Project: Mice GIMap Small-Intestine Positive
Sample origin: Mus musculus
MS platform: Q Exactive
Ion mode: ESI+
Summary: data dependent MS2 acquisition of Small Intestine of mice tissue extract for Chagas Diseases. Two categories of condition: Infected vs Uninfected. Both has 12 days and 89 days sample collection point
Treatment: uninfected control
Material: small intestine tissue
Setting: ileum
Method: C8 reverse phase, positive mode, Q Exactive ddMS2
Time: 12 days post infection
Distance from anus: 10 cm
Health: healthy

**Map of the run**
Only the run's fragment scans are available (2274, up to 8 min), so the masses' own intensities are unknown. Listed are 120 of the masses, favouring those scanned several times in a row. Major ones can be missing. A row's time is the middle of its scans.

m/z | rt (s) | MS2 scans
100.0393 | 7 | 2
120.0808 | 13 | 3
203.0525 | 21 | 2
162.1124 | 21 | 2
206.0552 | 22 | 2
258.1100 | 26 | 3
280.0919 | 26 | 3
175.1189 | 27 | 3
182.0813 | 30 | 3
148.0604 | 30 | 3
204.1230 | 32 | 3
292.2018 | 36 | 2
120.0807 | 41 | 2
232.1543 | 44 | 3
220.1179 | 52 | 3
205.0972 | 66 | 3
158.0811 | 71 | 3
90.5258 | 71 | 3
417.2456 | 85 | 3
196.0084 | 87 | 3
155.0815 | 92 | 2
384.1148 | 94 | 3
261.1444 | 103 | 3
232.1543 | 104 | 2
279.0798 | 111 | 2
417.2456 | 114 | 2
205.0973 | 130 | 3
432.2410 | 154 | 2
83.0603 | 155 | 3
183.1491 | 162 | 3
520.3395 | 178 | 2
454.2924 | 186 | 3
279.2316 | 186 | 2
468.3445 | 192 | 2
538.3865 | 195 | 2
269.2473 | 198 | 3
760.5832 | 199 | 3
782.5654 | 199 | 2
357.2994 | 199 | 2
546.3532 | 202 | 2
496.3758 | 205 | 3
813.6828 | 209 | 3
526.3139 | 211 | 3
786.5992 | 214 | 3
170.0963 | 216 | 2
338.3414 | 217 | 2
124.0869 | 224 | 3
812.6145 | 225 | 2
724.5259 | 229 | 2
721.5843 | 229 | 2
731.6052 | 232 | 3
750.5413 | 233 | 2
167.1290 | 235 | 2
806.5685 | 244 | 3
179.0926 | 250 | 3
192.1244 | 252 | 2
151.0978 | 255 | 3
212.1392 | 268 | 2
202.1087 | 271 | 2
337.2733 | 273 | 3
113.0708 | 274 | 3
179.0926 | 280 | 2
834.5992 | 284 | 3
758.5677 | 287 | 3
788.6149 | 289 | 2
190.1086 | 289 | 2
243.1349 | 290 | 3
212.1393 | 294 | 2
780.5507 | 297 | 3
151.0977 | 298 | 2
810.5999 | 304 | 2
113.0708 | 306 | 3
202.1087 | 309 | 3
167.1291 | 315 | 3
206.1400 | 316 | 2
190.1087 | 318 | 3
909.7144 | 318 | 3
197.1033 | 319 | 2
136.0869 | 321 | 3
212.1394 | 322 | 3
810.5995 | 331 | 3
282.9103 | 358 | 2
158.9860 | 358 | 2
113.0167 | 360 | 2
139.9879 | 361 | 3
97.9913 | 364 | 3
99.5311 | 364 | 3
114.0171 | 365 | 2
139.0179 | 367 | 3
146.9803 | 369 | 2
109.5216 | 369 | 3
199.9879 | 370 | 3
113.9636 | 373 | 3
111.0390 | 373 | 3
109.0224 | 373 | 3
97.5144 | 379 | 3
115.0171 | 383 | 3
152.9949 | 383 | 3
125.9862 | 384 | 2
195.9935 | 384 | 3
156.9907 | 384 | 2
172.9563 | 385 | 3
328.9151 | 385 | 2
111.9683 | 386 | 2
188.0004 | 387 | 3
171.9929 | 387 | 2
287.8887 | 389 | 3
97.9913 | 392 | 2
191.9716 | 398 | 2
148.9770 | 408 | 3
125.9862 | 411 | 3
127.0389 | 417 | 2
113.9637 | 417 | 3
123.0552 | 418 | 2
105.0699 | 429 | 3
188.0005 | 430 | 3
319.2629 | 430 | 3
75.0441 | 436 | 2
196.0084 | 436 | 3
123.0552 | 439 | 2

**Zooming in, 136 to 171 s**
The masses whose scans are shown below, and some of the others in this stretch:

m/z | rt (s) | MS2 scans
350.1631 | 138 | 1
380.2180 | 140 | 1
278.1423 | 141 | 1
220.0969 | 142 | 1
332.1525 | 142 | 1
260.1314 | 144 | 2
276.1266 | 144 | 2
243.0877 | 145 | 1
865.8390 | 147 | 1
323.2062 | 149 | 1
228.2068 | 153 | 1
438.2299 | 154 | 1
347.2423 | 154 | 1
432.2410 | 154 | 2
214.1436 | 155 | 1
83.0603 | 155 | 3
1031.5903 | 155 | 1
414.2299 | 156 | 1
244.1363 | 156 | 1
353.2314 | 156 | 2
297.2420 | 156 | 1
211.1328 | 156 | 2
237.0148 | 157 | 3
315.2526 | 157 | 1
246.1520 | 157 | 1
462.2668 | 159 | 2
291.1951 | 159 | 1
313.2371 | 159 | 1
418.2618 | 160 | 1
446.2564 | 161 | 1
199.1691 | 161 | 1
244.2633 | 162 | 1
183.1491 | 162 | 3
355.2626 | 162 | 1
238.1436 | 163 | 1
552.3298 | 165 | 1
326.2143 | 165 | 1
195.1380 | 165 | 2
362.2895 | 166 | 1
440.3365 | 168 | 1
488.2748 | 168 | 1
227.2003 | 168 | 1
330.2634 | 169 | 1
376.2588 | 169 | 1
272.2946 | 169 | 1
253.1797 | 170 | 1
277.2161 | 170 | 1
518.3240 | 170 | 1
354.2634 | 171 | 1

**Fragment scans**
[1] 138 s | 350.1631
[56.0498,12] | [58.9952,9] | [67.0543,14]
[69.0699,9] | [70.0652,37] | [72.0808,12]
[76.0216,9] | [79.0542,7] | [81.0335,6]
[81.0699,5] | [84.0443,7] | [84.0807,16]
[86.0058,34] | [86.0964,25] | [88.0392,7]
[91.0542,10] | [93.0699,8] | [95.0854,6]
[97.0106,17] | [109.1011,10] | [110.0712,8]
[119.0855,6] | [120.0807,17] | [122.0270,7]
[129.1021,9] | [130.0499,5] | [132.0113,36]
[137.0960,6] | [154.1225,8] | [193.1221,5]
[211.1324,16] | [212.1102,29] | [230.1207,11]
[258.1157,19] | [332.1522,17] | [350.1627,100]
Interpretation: Likely formula C15H27NO6S ([M+H]+, ion C15H28NO6S+).
Peak formulas, by exact mass: 56.0498 C3H6N+ | 58.9952 C2H3S+ | 67.0543 C5H7+ | 69.0699 C5H9+ | 70.0652 C4H8N+ | 72.0808 C4H10N+ | 76.0216 C2H6NS+ | 79.0542 C6H7+ | 81.0335 C5H5O+ | 81.0699 C6H9+ | 84.0443 C4H6NO+ | 84.0807 C5H10N+ | 86.0058 C3H4NS+ | 86.0964 C5H12N+ | 88.0392 C3H6NO2+ | 91.0542 C7H7+ | 93.0699 C7H9+ | 95.0854 C7H11+ | 97.0106 C5H5S+ | 109.1011 C8H13+ | 119.0855 C9H11+ | 120.0807 C8H10N+ | 122.0270 C3H8NO2S+ | 130.0499 C5H8NO3+ | 132.0113 C4H6NO2S+ | 137.0960 C9H13O+ | 154.1225 C9H16NO+ loss of C6H12O5S | 193.1221 C12H17O2+ | 211.1324 C12H19O3+ loss of C3H9NO3S | 212.1102 C11H18NOS+ loss of C4H10O5 | 230.1207 C11H20NO2S+ loss of C4H8O4 | 258.1157 C12H20NO3S+ loss of C3H8O3 | 332.1522 C15H26NO5S+ loss of H2O | 350.1627 C15H28NO6S+ (precursor)
Chance of each structure for C15H27NO6S [M+H]+: O=C(CCCCCCCC1NC(C(=O)O)CS1)OCC(O)CO (in silico) (21%) | other (79%)

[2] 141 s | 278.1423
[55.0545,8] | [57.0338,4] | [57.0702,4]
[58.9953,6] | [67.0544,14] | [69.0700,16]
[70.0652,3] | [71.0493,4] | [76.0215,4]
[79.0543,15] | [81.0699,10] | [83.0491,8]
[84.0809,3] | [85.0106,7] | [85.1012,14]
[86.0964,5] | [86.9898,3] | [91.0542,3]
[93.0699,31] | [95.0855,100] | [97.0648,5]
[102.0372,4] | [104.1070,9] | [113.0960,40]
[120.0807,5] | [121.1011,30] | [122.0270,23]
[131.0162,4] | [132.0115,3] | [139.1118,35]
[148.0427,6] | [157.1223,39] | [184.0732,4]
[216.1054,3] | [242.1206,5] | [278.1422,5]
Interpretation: Ion formula probably C12H24NO4S+.
Peak formulas, by exact mass: 55.0545 C4H7+ | 58.9953 C2H3S+ | 67.0544 C5H7+ | 69.0700 C5H9+ | 71.0493 C4H7O+ | 76.0215 C2H6NS+ | 79.0543 C6H7+ | 81.0699 C6H9+ loss of C6H15NO4S | 83.0491 C5H7O+ loss of C7H17NO3S | 85.0106 C4H5S+ loss of C8H19NO4 | 85.1012 C6H13+ loss of C6H11NO4S | 86.0964 C5H12N+ loss of C7H12O4S | 93.0699 C7H9+ | 95.0855 C7H11+ loss of C5H13NO4S | 97.0648 C6H9O+ loss of C6H15NO3S | 102.0372 C4H8NS+ loss of C8H16O4 | 104.1070 C5H14NO+ loss of C7H10O3S | 113.0960 C7H13O+ loss of C5H11NO3S | 120.0807 C8H10N+ | 121.1011 C9H13+ | 122.0270 C3H8NO2S+ loss of C9H16O2 | 131.0162 C5H7O2S+ loss of C7H17NO2 | 139.1118 C9H15O+ loss of C3H9NO3S | 148.0427 C5H10NO2S+ loss of C7H14O2 | 157.1223 C9H17O2+ loss of C3H7NO2S | 242.1206 C12H20NO2S+ loss of 2 H2O | 278.1422 C12H24NO4S+ (precursor)
Chance of each structure for C12H23NO4S [M+H]+: S-(4-hydroxynonanal-3-yl)-cysteine, CCCCCC(O)C(CC=O)SCC(N)C(=O)O (40%) | other (60%)

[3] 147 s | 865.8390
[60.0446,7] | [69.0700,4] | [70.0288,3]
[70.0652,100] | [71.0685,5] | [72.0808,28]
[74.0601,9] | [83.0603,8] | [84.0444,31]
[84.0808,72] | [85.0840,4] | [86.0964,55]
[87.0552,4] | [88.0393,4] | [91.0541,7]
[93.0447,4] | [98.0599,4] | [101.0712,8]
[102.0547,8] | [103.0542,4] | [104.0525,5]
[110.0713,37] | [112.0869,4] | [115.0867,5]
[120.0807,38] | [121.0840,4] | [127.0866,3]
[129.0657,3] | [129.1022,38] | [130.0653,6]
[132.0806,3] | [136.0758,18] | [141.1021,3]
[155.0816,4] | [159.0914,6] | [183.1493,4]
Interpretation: By mass alone: 159.0914 C10H11N2+, 136.0758 C8H10NO+, 130.0653 C9H8N+, 129.1022 C6H13N2O+, 120.0807 C8H10N+, 110.0713 C5H8N3+, 102.0547 C4H8NO2+, 101.0712 C4H9N2O+, 91.0541 C7H7+, 86.0964 C5H12N+, 84.0808 C5H10N+, 84.0444 C4H6NO+, 83.0603 C4H7N2+, 74.0601 C3H8NO+, 72.0808 C4H10N+, 70.0652 C4H8N+, 60.0446 C2H6NO+.

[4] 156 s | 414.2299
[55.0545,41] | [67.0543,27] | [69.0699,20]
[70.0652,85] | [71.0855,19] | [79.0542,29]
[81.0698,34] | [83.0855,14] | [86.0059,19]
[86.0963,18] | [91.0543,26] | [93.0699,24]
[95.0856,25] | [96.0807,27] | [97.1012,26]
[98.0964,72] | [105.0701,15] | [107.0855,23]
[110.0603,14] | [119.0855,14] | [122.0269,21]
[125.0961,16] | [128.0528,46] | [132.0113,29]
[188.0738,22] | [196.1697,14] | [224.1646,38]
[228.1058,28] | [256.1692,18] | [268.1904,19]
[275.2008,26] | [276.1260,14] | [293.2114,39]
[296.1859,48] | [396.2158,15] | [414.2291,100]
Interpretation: Ion formula probably C21H36NO5S+. This scan alone may not settle the call.
Peak formulas, by exact mass: 55.0545 C4H7+ | 67.0543 C5H7+ | 69.0699 C5H9+ | 70.0652 C4H8N+ | 71.0855 C5H11+ | 79.0542 C6H7+ | 81.0698 C6H9+ | 83.0855 C6H11+ | 86.0059 C3H4NS+ | 86.0963 C5H12N+ | 91.0543 C7H7+ | 93.0699 C7H9+ | 95.0856 C7H11+ | 96.0807 C6H10N+ | 97.1012 C7H13+ | 98.0964 C6H12N+ | 105.0701 C8H9+ | 107.0855 C8H11+ | 110.0603 C6H8NO+ | 119.0855 C9H11+ | 122.0269 C3H8NO2S+ | 125.0961 C8H13O+ | 128.0528 C6H10NS+ | 132.0113 C4H6NO2S+ | 188.0738 C8H14NO2S+ | 196.1697 C12H22NO+ | 224.1646 C13H22NO2+ loss of C8H14O3S | 228.1058 C11H18NO2S+ loss of C10H18O3 | 268.1904 C15H26NO3+ loss of C6H10O2S | 275.2008 C18H27O2+ loss of C3H9NO3S | 276.1260 C12H22NO4S+ loss of C9H14O | 293.2114 C18H29O3+ loss of C3H7NO2S | 296.1859 C16H26NO4+ loss of C5H10OS | 414.2291 C21H36NO5S+ (precursor)

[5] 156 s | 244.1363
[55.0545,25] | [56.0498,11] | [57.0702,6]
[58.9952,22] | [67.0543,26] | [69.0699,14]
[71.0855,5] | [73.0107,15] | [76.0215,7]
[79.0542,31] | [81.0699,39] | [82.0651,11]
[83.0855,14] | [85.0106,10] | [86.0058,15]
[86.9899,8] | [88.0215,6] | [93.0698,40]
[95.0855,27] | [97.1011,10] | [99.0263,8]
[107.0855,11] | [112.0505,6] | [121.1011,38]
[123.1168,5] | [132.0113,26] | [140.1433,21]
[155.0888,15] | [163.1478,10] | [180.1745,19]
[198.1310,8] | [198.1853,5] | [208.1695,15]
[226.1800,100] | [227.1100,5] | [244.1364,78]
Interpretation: Likely formula C12H21NO2S ([M+H]+, ion C12H22NO2S+).
Peak formulas, by exact mass: 55.0545 C4H7+ loss of C8H15NO2S | 56.0498 C3H6N+ loss of C9H16O2S | 57.0702 C4H9+ loss of C8H13NO2S | 58.9952 C2H3S+ loss of C10H19NO2 | 67.0543 C5H7+ loss of C7H15NO2S | 69.0699 C5H9+ loss of C7H13NO2S | 71.0855 C5H11+ loss of C7H11NO2S | 73.0107 C3H5S+ loss of C9H17NO2 | 76.0215 C2H6NS+ loss of C10H16O2 | 79.0542 C6H7+ loss of C6H15NO2S | 81.0699 C6H9+ loss of C6H13NO2S | 82.0651 C5H8N+ loss of C7H14O2S | 83.0855 C6H11+ loss of C6H11NO2S | 85.0106 C4H5S+ loss of C8H17NO2 | 86.0058 C3H4NS+ loss of C9H18O2 | 86.9899 C3H3OS+ loss of C9H19NO | 88.0215 C3H6NS+ loss of C9H16O2 | 93.0698 C7H9+ loss of C5H13NO2S | 95.0855 C7H11+ loss of C5H11NO2S | 97.1011 C7H13+ loss of C5H9NO2S | 99.0263 C5H7S+ loss of C7H15NO2 | 107.0855 C8H11+ loss of C4H11NO2S | 121.1011 C9H13+ loss of C3H9NO2S | 123.1168 C9H15+ loss of C3H7NO2S | 132.0113 C4H6NO2S+ loss of C8H16 | 140.1433 C9H18N+ loss of C3H4O2S | 155.0888 C9H15S+ loss of C3H7NO2 | 163.1478 C12H19+ loss of H3NO2S | 180.1745 C12H22N+ loss of O2S | 198.1310 C11H20NS+ loss of CH2O2 | 227.1100 C12H19O2S+ loss of NH3 | 244.1364 C12H22NO2S+ (precursor)
Chance of each structure for C12H21NO2S [M+H]+: CCCCCC=CCC1NC(C(=O)O)CS1 (in silico) (18%) | other (82%)

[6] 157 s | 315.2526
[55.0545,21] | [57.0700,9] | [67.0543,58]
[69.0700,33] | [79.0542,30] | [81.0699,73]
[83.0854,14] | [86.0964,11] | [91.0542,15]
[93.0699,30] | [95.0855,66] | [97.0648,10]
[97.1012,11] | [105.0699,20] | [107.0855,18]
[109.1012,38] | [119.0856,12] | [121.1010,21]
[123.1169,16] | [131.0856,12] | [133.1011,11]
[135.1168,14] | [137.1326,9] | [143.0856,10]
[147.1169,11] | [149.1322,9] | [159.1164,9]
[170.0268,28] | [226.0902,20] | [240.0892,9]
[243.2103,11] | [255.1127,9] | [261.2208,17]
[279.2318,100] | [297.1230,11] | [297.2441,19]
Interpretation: Precursor loses 2 H2O to 279.2318, 3 H2O to 261.2208. By mass alone: 137.1326 C10H17+, 123.1169 C9H15+, 109.1012 C8H13+, 107.0855 C8H11+, 105.0699 C8H9+, 97.1012 C7H13+, 97.0648 C6H9O+, 95.0855 C7H11+, 93.0699 C7H9+, 91.0542 C7H7+, 86.0964 C5H12N+, 83.0854 C6H11+, 81.0699 C6H9+, 79.0542 C6H7+, 69.0700 C5H9+, 67.0543 C5H7+, 57.0700 C4H9+, 55.0545 C4H7+.

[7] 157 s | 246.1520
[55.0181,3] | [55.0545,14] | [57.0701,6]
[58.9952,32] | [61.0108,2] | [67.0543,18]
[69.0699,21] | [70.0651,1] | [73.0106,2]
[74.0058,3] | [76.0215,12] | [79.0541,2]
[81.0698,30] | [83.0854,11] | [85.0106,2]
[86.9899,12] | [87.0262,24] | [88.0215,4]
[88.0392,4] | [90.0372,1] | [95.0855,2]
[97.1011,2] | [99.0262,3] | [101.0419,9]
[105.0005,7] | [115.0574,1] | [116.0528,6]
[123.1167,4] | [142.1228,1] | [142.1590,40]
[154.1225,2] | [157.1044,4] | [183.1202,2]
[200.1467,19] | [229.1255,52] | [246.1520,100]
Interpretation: Likely 2-octyl-1,3-thiazolidine-4-carboxylic acid, CCCCCCCCC1NC(C(=O)O)CS1 (C12H23NO2S, [M+H]+).
Peak formulas, by exact mass: 55.0181 C3H3O+ loss of C9H21NOS | 55.0545 C4H7+ loss of C8H17NO2S | 57.0701 C4H9+ (*CCCC) | 58.9952 C2H3S+ loss of C10H21NO2 | 67.0543 C5H7+ loss of C7H17NO2S | 69.0699 C5H9+ loss of C7H15NO2S | 73.0106 C3H5S+ loss of C9H19NO2 | 74.0058 C2H4NS+ loss of C10H20O2 | 76.0215 C2H6NS+ loss of C10H18O2 | 79.0541 C6H7+ | 81.0698 C6H9+ loss of C6H15NO2S | 83.0854 C6H11+ loss of C6H13NO2S | 86.9899 C3H3OS+ loss of C9H21NO | 87.0262 C4H7S+ loss of C8H17NO2 | 88.0215 C3H6NS+ loss of C9H18O2 | 88.0392 C3H6NO2+ loss of C9H18S | 99.0262 C5H7S+ loss of C7H17NO2 | 101.0419 C5H9S+ loss of C7H15NO2 | 105.0005 C3H5O2S+ loss of C9H19N | 116.0528 C5H10NS+ loss of C7H14O2 | 123.1167 C9H15+ loss of C3H9NO2S | 142.1590 C9H20N+ loss of C3H4O2S | 157.1044 C9H17S+ loss of C3H7NO2 | 200.1467 C11H22NS+ loss of CH2O2 | 229.1255 C12H21O2S+ loss of NH3 | 246.1520 C12H24NO2S+ (precursor)
Chance of each structure for C12H23NO2S [M+H]+: 2-octyl-1,3-thiazolidine-4-carboxylic acid, CCCCCCCCC1NC(C(=O)O)CS1 (73%) | other (27%)

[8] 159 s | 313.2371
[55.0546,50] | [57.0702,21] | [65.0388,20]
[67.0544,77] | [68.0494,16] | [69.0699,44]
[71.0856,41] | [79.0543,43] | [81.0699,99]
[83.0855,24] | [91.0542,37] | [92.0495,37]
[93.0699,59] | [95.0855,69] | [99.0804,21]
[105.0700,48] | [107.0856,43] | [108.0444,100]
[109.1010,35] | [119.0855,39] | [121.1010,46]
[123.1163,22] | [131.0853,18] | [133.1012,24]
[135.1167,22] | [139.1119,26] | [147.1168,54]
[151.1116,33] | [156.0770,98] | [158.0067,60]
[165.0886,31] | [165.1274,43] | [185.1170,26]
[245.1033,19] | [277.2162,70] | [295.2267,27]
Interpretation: Composition C18H33O4+; not identified further.
Peak formulas, by exact mass: 55.0546 C4H7+ | 57.0702 C4H9+ | 65.0388 C5H5+ | 67.0544 C5H7+ | 69.0699 C5H9+ | 71.0856 C5H11+ | 79.0543 C6H7+ | 81.0699 C6H9+ | 83.0855 C6H11+ | 91.0542 C7H7+ | 93.0699 C7H9+ | 95.0855 C7H11+ | 99.0804 C6H11O+ | 105.0700 C8H9+ | 107.0856 C8H11+ | 109.1010 C8H13+ | 119.0855 C9H11+ | 121.1010 C9H13+ loss of C9H20O4 | 123.1163 C9H15+ loss of C9H18O4 | 131.0853 C10H11+ | 133.1012 C10H13+ | 135.1167 C10H15+ loss of C8H18O4 | 139.1119 C9H15O+ loss of C9H18O3 | 147.1168 C11H15+ | 151.1116 C10H15O+ loss of C8H18O3 | 165.1274 C11H17O+ loss of C7H16O3 | 185.1170 C10H17O3+ loss of C8H16O | 277.2162 C18H29O2+ loss of 2 H2O | 295.2267 C18H31O3+ loss of H2O

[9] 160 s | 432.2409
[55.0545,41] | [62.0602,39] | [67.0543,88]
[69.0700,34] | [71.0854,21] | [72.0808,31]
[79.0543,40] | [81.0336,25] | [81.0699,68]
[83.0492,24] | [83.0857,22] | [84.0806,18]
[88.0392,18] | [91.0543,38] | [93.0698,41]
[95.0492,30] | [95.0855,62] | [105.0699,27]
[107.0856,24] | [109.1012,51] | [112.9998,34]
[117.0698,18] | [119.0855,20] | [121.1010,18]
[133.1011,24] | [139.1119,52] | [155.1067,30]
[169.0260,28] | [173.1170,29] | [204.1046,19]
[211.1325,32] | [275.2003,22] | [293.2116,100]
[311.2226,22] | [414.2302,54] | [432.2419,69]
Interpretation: Ion formula probably C21H38NO6S+. The call may need more than this one scan.
Peak formulas, by exact mass: 55.0545 C4H7+ | 62.0602 C2H8NO+ | 67.0543 C5H7+ | 69.0700 C5H9+ | 71.0854 C5H11+ | 72.0808 C4H10N+ | 79.0543 C6H7+ | 81.0336 C5H5O+ | 81.0699 C6H9+ | 83.0492 C5H7O+ | 83.0857 C6H11+ | 84.0806 C5H10N+ | 88.0392 C3H6NO2+ | 91.0543 C7H7+ | 93.0698 C7H9+ | 95.0492 C6H7O+ | 95.0855 C7H11+ | 105.0699 C8H9+ | 107.0856 C8H11+ | 109.1012 C8H13+ | 117.0698 C9H9+ | 119.0855 C9H11+ | 121.1010 C9H13+ | 133.1011 C10H13+ | 139.1119 C9H15O+ | 155.1067 C9H15O2+ | 173.1170 C9H17O3+ | 204.1046 C9H18NO2S+ | 211.1325 C12H19O3+ | 275.2003 C18H27O2+ | 293.2116 C18H29O3+ loss of C3H9NO3S | 311.2226 C18H31O4+ loss of C3H7NO2S | 414.2302 C21H36NO5S+ loss of H2O | 432.2419 C21H38NO6S+ (precursor)

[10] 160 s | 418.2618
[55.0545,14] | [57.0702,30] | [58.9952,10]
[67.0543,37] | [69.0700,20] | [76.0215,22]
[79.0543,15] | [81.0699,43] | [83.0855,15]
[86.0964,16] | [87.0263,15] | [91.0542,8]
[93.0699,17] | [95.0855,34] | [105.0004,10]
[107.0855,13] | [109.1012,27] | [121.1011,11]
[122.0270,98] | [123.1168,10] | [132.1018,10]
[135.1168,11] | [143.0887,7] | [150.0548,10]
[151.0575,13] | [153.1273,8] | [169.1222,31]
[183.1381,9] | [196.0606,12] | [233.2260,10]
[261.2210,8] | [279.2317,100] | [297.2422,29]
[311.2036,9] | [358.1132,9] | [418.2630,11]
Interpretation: Likely formula C21H39NO5S ([M+H]+, ion C21H40NO5S+).
Peak formulas, by exact mass: 55.0545 C4H7+ | 57.0702 C4H9+ | 58.9952 C2H3S+ | 67.0543 C5H7+ | 69.0700 C5H9+ | 76.0215 C2H6NS+ | 79.0543 C6H7+ | 81.0699 C6H9+ | 83.0855 C6H11+ | 86.0964 C5H12N+ | 87.0263 C4H7S+ | 91.0542 C7H7+ | 93.0699 C7H9+ | 95.0855 C7H11+ | 105.0004 C3H5O2S+ | 107.0855 C8H11+ | 109.1012 C8H13+ | 121.1011 C9H13+ | 122.0270 C3H8NO2S+ | 123.1168 C9H15+ | 132.1018 C6H14NO2+ | 135.1168 C10H15+ | 143.0887 C8H15S+ | 150.0548 C8H8NO2+ | 151.0575 C9H11S+ | 153.1273 C10H17O+ | 169.1222 C10H17O2+ | 183.1381 C11H19O2+ | 196.0606 C9H10NO4+ | 233.2260 C17H29+ loss of C4H11NO5S | 261.2210 C18H29O+ | 279.2317 C18H31O2+ loss of C3H9NO3S | 297.2422 C18H33O3+ loss of C3H7NO2S | 311.2036 C18H31O2S+ loss of C3H9NO3 | 418.2630 C21H40NO5S+ (precursor)

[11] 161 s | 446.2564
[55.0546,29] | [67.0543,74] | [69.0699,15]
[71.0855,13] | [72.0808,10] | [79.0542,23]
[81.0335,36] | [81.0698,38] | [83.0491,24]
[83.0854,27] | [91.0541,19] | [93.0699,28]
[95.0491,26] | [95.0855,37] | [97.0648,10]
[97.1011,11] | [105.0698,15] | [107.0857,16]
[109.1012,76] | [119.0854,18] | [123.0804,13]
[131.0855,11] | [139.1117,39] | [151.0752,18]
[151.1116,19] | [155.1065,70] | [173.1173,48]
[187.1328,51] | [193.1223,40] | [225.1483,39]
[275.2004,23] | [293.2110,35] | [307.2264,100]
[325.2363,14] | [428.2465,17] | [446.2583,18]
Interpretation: Ion formula probably C22H40NO6S+.
Peak formulas, by exact mass: 55.0546 C4H7+ | 67.0543 C5H7+ | 69.0699 C5H9+ | 71.0855 C5H11+ | 72.0808 C4H10N+ | 79.0542 C6H7+ | 81.0335 C5H5O+ | 81.0698 C6H9+ | 83.0491 C5H7O+ | 83.0854 C6H11+ | 91.0541 C7H7+ | 93.0699 C7H9+ | 95.0491 C6H7O+ | 95.0855 C7H11+ | 97.0648 C6H9O+ | 97.1011 C7H13+ | 105.0698 C8H9+ | 107.0857 C8H11+ | 109.1012 C8H13+ | 119.0854 C9H11+ | 123.0804 C8H11O+ | 131.0855 C10H11+ | 139.1117 C9H15O+ | 151.0752 C9H11O2+ | 151.1116 C10H15O+ | 155.1065 C9H15O2+ | 173.1173 C9H17O3+ | 187.1328 C10H19O3+ | 193.1223 C12H17O2+ | 225.1483 C13H21O3+ | 275.2004 C18H27O2+ | 293.2110 C18H29O3+ loss of C4H11NO3S | 307.2264 C19H31O3+ loss of C3H9NO3S | 325.2363 C19H33O4+ loss of C3H7NO2S | 428.2465 C22H38NO5S+ loss of H2O | 446.2583 C22H40NO6S+ (precursor)

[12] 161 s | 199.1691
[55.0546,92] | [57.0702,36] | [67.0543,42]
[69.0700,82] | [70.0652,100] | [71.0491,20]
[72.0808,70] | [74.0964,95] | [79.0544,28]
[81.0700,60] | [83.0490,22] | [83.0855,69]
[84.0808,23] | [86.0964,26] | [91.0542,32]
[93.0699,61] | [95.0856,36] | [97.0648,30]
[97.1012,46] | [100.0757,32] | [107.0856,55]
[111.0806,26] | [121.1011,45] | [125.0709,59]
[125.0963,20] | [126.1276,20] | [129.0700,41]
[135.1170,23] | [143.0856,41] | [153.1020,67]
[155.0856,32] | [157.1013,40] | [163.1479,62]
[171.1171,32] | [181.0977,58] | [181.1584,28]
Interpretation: Precursor loses H2O to 181.1584, 2 H2O to 163.1479. By mass alone: 126.1276 C8H16N+, 125.0963 C8H13O+, 111.0806 C7H11O+, 97.1012 C7H13+, 97.0648 C6H9O+, 95.0856 C7H11+, 83.0855 C6H11+, 83.0490 C5H7O+, 81.0700 C6H9+, 71.0491 C4H7O+, 69.0700 C5H9+, 67.0543 C5H7+, 57.0702 C4H9+, 55.0546 C4H7+.

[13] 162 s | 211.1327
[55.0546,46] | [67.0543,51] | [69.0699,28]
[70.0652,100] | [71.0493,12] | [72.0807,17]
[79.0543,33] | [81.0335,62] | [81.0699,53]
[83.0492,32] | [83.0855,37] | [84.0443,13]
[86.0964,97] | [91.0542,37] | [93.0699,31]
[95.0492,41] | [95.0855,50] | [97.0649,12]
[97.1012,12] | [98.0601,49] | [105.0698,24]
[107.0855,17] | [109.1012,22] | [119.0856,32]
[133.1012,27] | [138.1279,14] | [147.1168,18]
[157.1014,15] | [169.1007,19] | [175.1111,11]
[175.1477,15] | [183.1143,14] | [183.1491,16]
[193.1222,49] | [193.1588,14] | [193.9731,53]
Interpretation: Precursor loses H2O to 193.1222, 2 H2O to 175.1111, 3 H2O to 157.1014, CH2O2 + H2O to 147.1168. By mass alone: 147.1168 C11H15+, 138.1279 C9H16N+, 133.1012 C10H13+, 119.0856 C9H11+, 109.1012 C8H13+, 107.0855 C8H11+, 105.0698 C8H9+, 97.1012 C7H13+, 97.0649 C6H9O+, 95.0855 C7H11+, 95.0492 C6H7O+, 93.0699 C7H9+, 91.0542 C7H7+, 86.0964 C5H12N+, 83.0855 C6H11+, 83.0492 C5H7O+, 81.0699 C6H9+, 81.0335 C5H5O+, 79.0543 C6H7+, 72.0807 C4H10N+, 71.0493 C4H7O+, 69.0699 C5H9+, 67.0543 C5H7+, 55.0546 C4H7+.

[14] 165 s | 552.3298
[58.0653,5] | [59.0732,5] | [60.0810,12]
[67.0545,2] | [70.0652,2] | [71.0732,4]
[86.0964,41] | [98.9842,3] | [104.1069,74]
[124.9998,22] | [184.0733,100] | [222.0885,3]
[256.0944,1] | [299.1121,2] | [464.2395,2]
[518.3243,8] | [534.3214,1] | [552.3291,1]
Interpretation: A weak lead: LPC 18:2;O2, C26H50NO9P, [M+H]+.
Peak formulas, by exact mass: 58.0653 C3H8N+ | 60.0810 C3H10N+ | 86.0964 C5H12N+ | 104.1069 C5H14NO+ | 124.9998 C2H6O4P+ | 184.0733 C5H15NO4P+ | 552.3291 C26H51NO9P+ (precursor)

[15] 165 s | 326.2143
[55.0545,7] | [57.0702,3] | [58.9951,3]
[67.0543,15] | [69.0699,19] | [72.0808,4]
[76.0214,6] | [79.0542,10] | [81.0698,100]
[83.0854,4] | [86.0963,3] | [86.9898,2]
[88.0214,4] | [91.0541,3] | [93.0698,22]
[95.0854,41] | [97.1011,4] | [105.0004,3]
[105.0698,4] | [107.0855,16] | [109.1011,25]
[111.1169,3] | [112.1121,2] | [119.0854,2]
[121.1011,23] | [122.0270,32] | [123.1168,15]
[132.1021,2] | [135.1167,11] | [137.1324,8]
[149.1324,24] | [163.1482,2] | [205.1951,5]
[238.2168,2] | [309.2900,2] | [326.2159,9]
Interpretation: Likely S-farnesylcysteine, CC(C)=CCCC(C)=CCCC(C)=CCSCC(N)C(=O)O (C18H31NO2S, [M+H]+).
Peak formulas, by exact mass: 55.0545 C4H7+ (*C=C(C)C) | 67.0543 C5H7+ | 69.0699 C5H9+ (*CC=C(C)C) | 76.0214 C2H6NS+ | 79.0542 C6H7+ | 81.0698 C6H9+ | 93.0698 C7H9+ | 95.0854 C7H11+ | 107.0855 C8H11+ | 109.1011 C8H13+ | 121.1011 C9H13+ | 122.0270 C3H8NO2S+ | 123.1168 C9H15+ (*C=C(C)CCC=C(C)C) | 135.1167 C10H15+ loss of C8H17NO2S | 137.1324 C10H17+ (*CC=C(C)CCC=C(C)C) | 149.1324 C11H17+ loss of C7H15NO2S | 205.1951 C15H25+ (*CC=C(C)CCC=C(C)CCC=C(C)C) | 326.2159 C18H32NO2S+ (precursor)
Chance of each structure for C18H31NO2S [M+H]+: S-farnesylcysteine, CC(C)=CCCC(C)=CCCC(C)=CCSCC(N)C(=O)O (70%) | CC(C)=CCCC(C)=CCCC(C)=CCNC(CS)C(=O)O (8%) | other (22%)

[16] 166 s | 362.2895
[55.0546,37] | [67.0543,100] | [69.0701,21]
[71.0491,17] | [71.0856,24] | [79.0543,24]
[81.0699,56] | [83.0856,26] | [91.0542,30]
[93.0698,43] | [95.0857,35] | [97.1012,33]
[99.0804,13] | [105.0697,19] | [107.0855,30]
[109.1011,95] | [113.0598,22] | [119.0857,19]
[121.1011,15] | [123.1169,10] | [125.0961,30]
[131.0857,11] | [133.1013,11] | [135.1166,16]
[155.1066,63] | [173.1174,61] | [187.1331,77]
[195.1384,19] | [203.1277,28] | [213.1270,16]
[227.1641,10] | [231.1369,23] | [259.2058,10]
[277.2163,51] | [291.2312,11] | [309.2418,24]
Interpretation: Likely formula C19H36O5 ([M+NH4]+, ion C19H40NO5+).
Peak formulas, by exact mass: 55.0546 C4H7+ | 67.0543 C5H7+ | 69.0701 C5H9+ | 71.0491 C4H7O+ | 71.0856 C5H11+ | 79.0543 C6H7+ | 81.0699 C6H9+ | 83.0856 C6H11+ | 91.0542 C7H7+ | 93.0698 C7H9+ | 95.0857 C7H11+ | 97.1012 C7H13+ | 99.0804 C6H11O+ | 105.0697 C8H9+ | 107.0855 C8H11+ | 109.1011 C8H13+ | 113.0598 C6H9O2+ | 119.0857 C9H11+ | 121.1011 C9H13+ | 123.1169 C9H15+ | 125.0961 C8H13O+ | 131.0857 C10H11+ | 133.1013 C10H13+ | 135.1166 C10H15+ | 155.1066 C9H15O2+ | 173.1174 C9H17O3+ loss of C10H23NO2 | 187.1331 C10H19O3+ loss of C9H21NO2 | 195.1384 C12H19O2+ | 203.1277 C10H19O4+ loss of C9H21NO | 259.2058 C18H27O+ | 277.2163 C18H29O2+ | 291.2312 C19H31O2+ | 309.2418 C19H33O3+ loss of 2 H2O + NH3

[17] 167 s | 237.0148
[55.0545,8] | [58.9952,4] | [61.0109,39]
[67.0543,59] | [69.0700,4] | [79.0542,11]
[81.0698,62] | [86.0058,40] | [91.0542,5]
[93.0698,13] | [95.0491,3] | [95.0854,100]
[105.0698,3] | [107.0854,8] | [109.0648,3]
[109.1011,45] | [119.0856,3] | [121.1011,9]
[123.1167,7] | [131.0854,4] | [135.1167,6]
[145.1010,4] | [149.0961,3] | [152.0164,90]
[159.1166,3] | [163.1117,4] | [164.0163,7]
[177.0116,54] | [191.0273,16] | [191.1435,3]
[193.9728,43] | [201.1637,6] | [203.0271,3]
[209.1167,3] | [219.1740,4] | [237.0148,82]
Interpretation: Likely formula C10H8N2OS2 ([M+H]+, ion C10H9N2OS2+).
Peak formulas, by exact mass: 58.9952 C2H3S+ loss of C8H6N2OS | 61.0109 C2H5S+ loss of C8H4N2OS | 79.0542 C6H7+ loss of C4H2N2OS2 | 86.0058 C3H4NS+ loss of C7H5NOS | 91.0542 C7H7+ loss of C3H2N2OS2 | 152.0164 C7H6NOS+ loss of C3H3NS | 164.0163 C8H6NOS+ loss of C2H3NS | 177.0116 C8H5N2OS+ loss of C2H4S | 191.0273 C9H7N2OS+ loss of CH2S | 237.0148 C10H9N2OS2+ (precursor)
Chance of each structure for C10H8N2OS2 [M+H]+: 2-(4,5-dihydro-1,3-thiazol-2-yl)-1,3-benzothiazol-6-ol, Oc1ccc2nc(C3=NCCS3)sc2c1 (52%) | 2-(4,5-dihydro-1,3-thiazol-2-yl)-1,2-benzothiazol-3-one, O=c1c2ccccc2sn1C1=NCCS1 (4%) | 2-(4,5-dihydro-1,3-thiazol-2-yl)-1,3-benzothiazol-4-ol, Oc1cccc2sc(C3=NCCS3)nc12 (4%) | other (40%)

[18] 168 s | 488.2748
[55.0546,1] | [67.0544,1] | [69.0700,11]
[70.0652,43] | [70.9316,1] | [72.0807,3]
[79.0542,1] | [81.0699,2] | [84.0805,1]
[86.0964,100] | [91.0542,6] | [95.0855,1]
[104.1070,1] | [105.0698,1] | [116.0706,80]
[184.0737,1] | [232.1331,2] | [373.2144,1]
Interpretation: Ion formula probably C26H38N3O6+. Class: Carboxylic acids and derivatives.
Peak formulas, by exact mass: 69.0700 C5H9+ | 70.0652 C4H8N+ | 86.0964 C5H12N+ | 91.0542 C7H7+ | 116.0706 C5H10NO2+

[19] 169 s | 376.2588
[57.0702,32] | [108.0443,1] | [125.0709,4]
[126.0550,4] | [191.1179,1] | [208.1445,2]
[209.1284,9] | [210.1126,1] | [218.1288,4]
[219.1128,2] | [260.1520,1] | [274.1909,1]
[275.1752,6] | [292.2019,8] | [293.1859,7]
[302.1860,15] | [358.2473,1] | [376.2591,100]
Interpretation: Likely CC(C)(C)C(=O)Nc1cc(NC(=O)C(C)(C)C)cc(NC(=O)C(C)(C)C)c1 (C21H33N3O3, [M+H]+).
Peak formulas, by exact mass: 57.0702 C4H9+ (*C(C)(C)C) | 125.0709 C6H9N2O+ | 126.0550 C6H8NO2+ | 208.1445 C11H18N3O+ loss of C10H16O2 | 209.1284 C11H17N2O2+ loss of C10H17NO | 218.1288 C12H16N3O+ loss of C9H18O2 | 219.1128 C12H15N2O2+ loss of C9H19NO | 275.1752 C16H23N2O2+ (*c1cc(NC(=O)C(C)(C)C)cc(NC(=O)C(C)(C)C)c1) | 292.2019 C16H26N3O2+ (*Nc1cc(NC(=O)C(C)(C)C)cc(NC(=O)C(C)(C)C)c1) | 293.1859 C16H25N2O3+ loss of C5H9N | 302.1860 C17H24N3O2+ loss of C4H10O | 376.2591 C21H34N3O3+ (precursor)
Chance of each structure for C21H33N3O3 [M+H]+: CC(C)(C)C(=O)Nc1cc(NC(=O)C(C)(C)C)cc(NC(=O)C(C)(C)C)c1 (75%) | other (25%)

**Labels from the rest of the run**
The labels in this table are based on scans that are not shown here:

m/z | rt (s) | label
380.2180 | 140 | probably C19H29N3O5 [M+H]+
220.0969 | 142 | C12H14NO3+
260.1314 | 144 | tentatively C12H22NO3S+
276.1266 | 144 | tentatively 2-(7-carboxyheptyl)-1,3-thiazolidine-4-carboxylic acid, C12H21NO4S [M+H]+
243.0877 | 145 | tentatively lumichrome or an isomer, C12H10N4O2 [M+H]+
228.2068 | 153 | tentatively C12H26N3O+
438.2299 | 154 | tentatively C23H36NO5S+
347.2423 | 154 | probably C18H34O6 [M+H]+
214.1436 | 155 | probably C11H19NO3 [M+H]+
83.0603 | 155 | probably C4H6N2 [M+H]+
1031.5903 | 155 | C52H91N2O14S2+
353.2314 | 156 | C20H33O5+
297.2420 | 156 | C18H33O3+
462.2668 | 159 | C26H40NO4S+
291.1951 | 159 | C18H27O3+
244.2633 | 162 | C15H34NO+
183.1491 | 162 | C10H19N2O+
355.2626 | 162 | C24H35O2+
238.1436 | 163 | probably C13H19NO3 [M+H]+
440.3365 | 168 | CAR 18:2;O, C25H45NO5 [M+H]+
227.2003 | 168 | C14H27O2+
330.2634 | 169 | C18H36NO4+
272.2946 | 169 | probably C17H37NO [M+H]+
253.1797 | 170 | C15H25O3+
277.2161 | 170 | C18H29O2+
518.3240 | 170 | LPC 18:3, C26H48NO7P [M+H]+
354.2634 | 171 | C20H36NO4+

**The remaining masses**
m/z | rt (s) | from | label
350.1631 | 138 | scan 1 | probably C15H27NO6S [M+H]+
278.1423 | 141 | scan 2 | tentatively C12H24NO4S+
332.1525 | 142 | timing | probably [M+H-H2O]+ of the molecule that gives 350.1631 (C15H27NO6S)
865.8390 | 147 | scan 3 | not assigned
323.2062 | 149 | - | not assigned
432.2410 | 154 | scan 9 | tentatively C21H38NO6S+
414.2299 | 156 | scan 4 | tentatively C21H36NO5S+
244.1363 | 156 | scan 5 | probably C12H21NO2S [M+H]+
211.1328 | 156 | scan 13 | not assigned
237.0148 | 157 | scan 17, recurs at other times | probably C10H8N2OS2 [M+H]+ (perhaps background, or a peak's tail)
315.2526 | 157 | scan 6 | not assigned
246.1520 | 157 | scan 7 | likely 2-octyl-1,3-thiazolidine-4-carboxylic acid, C12H23NO2S [M+H]+
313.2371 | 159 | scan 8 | C18H33O4+
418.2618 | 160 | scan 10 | probably C21H39NO5S [M+H]+
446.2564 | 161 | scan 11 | tentatively C22H40NO6S+
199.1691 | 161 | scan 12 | not assigned
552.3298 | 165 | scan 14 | tentatively LPC 18:2;O2, C26H50NO9P [M+H]+
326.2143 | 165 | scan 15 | likely S-farnesylcysteine, C18H31NO2S [M+H]+
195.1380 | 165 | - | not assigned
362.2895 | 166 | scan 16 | probably C19H36O5 [M+NH4]+
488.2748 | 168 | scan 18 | tentatively C26H38N3O6+
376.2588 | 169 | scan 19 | likely CC(C)(C)C(=O)Nc1cc(NC(=O)C(C)(C)C)cc(NC(=O)C(C)(C)C)c1, C21H33N3O3 [M+H]+, usually a lab contaminant

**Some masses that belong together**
- At 138 s, 2 masses probably come from one molecule, C15H27NO6S: 350.1631 [M+H]+ and 332.1525 [M+H-H2O]+.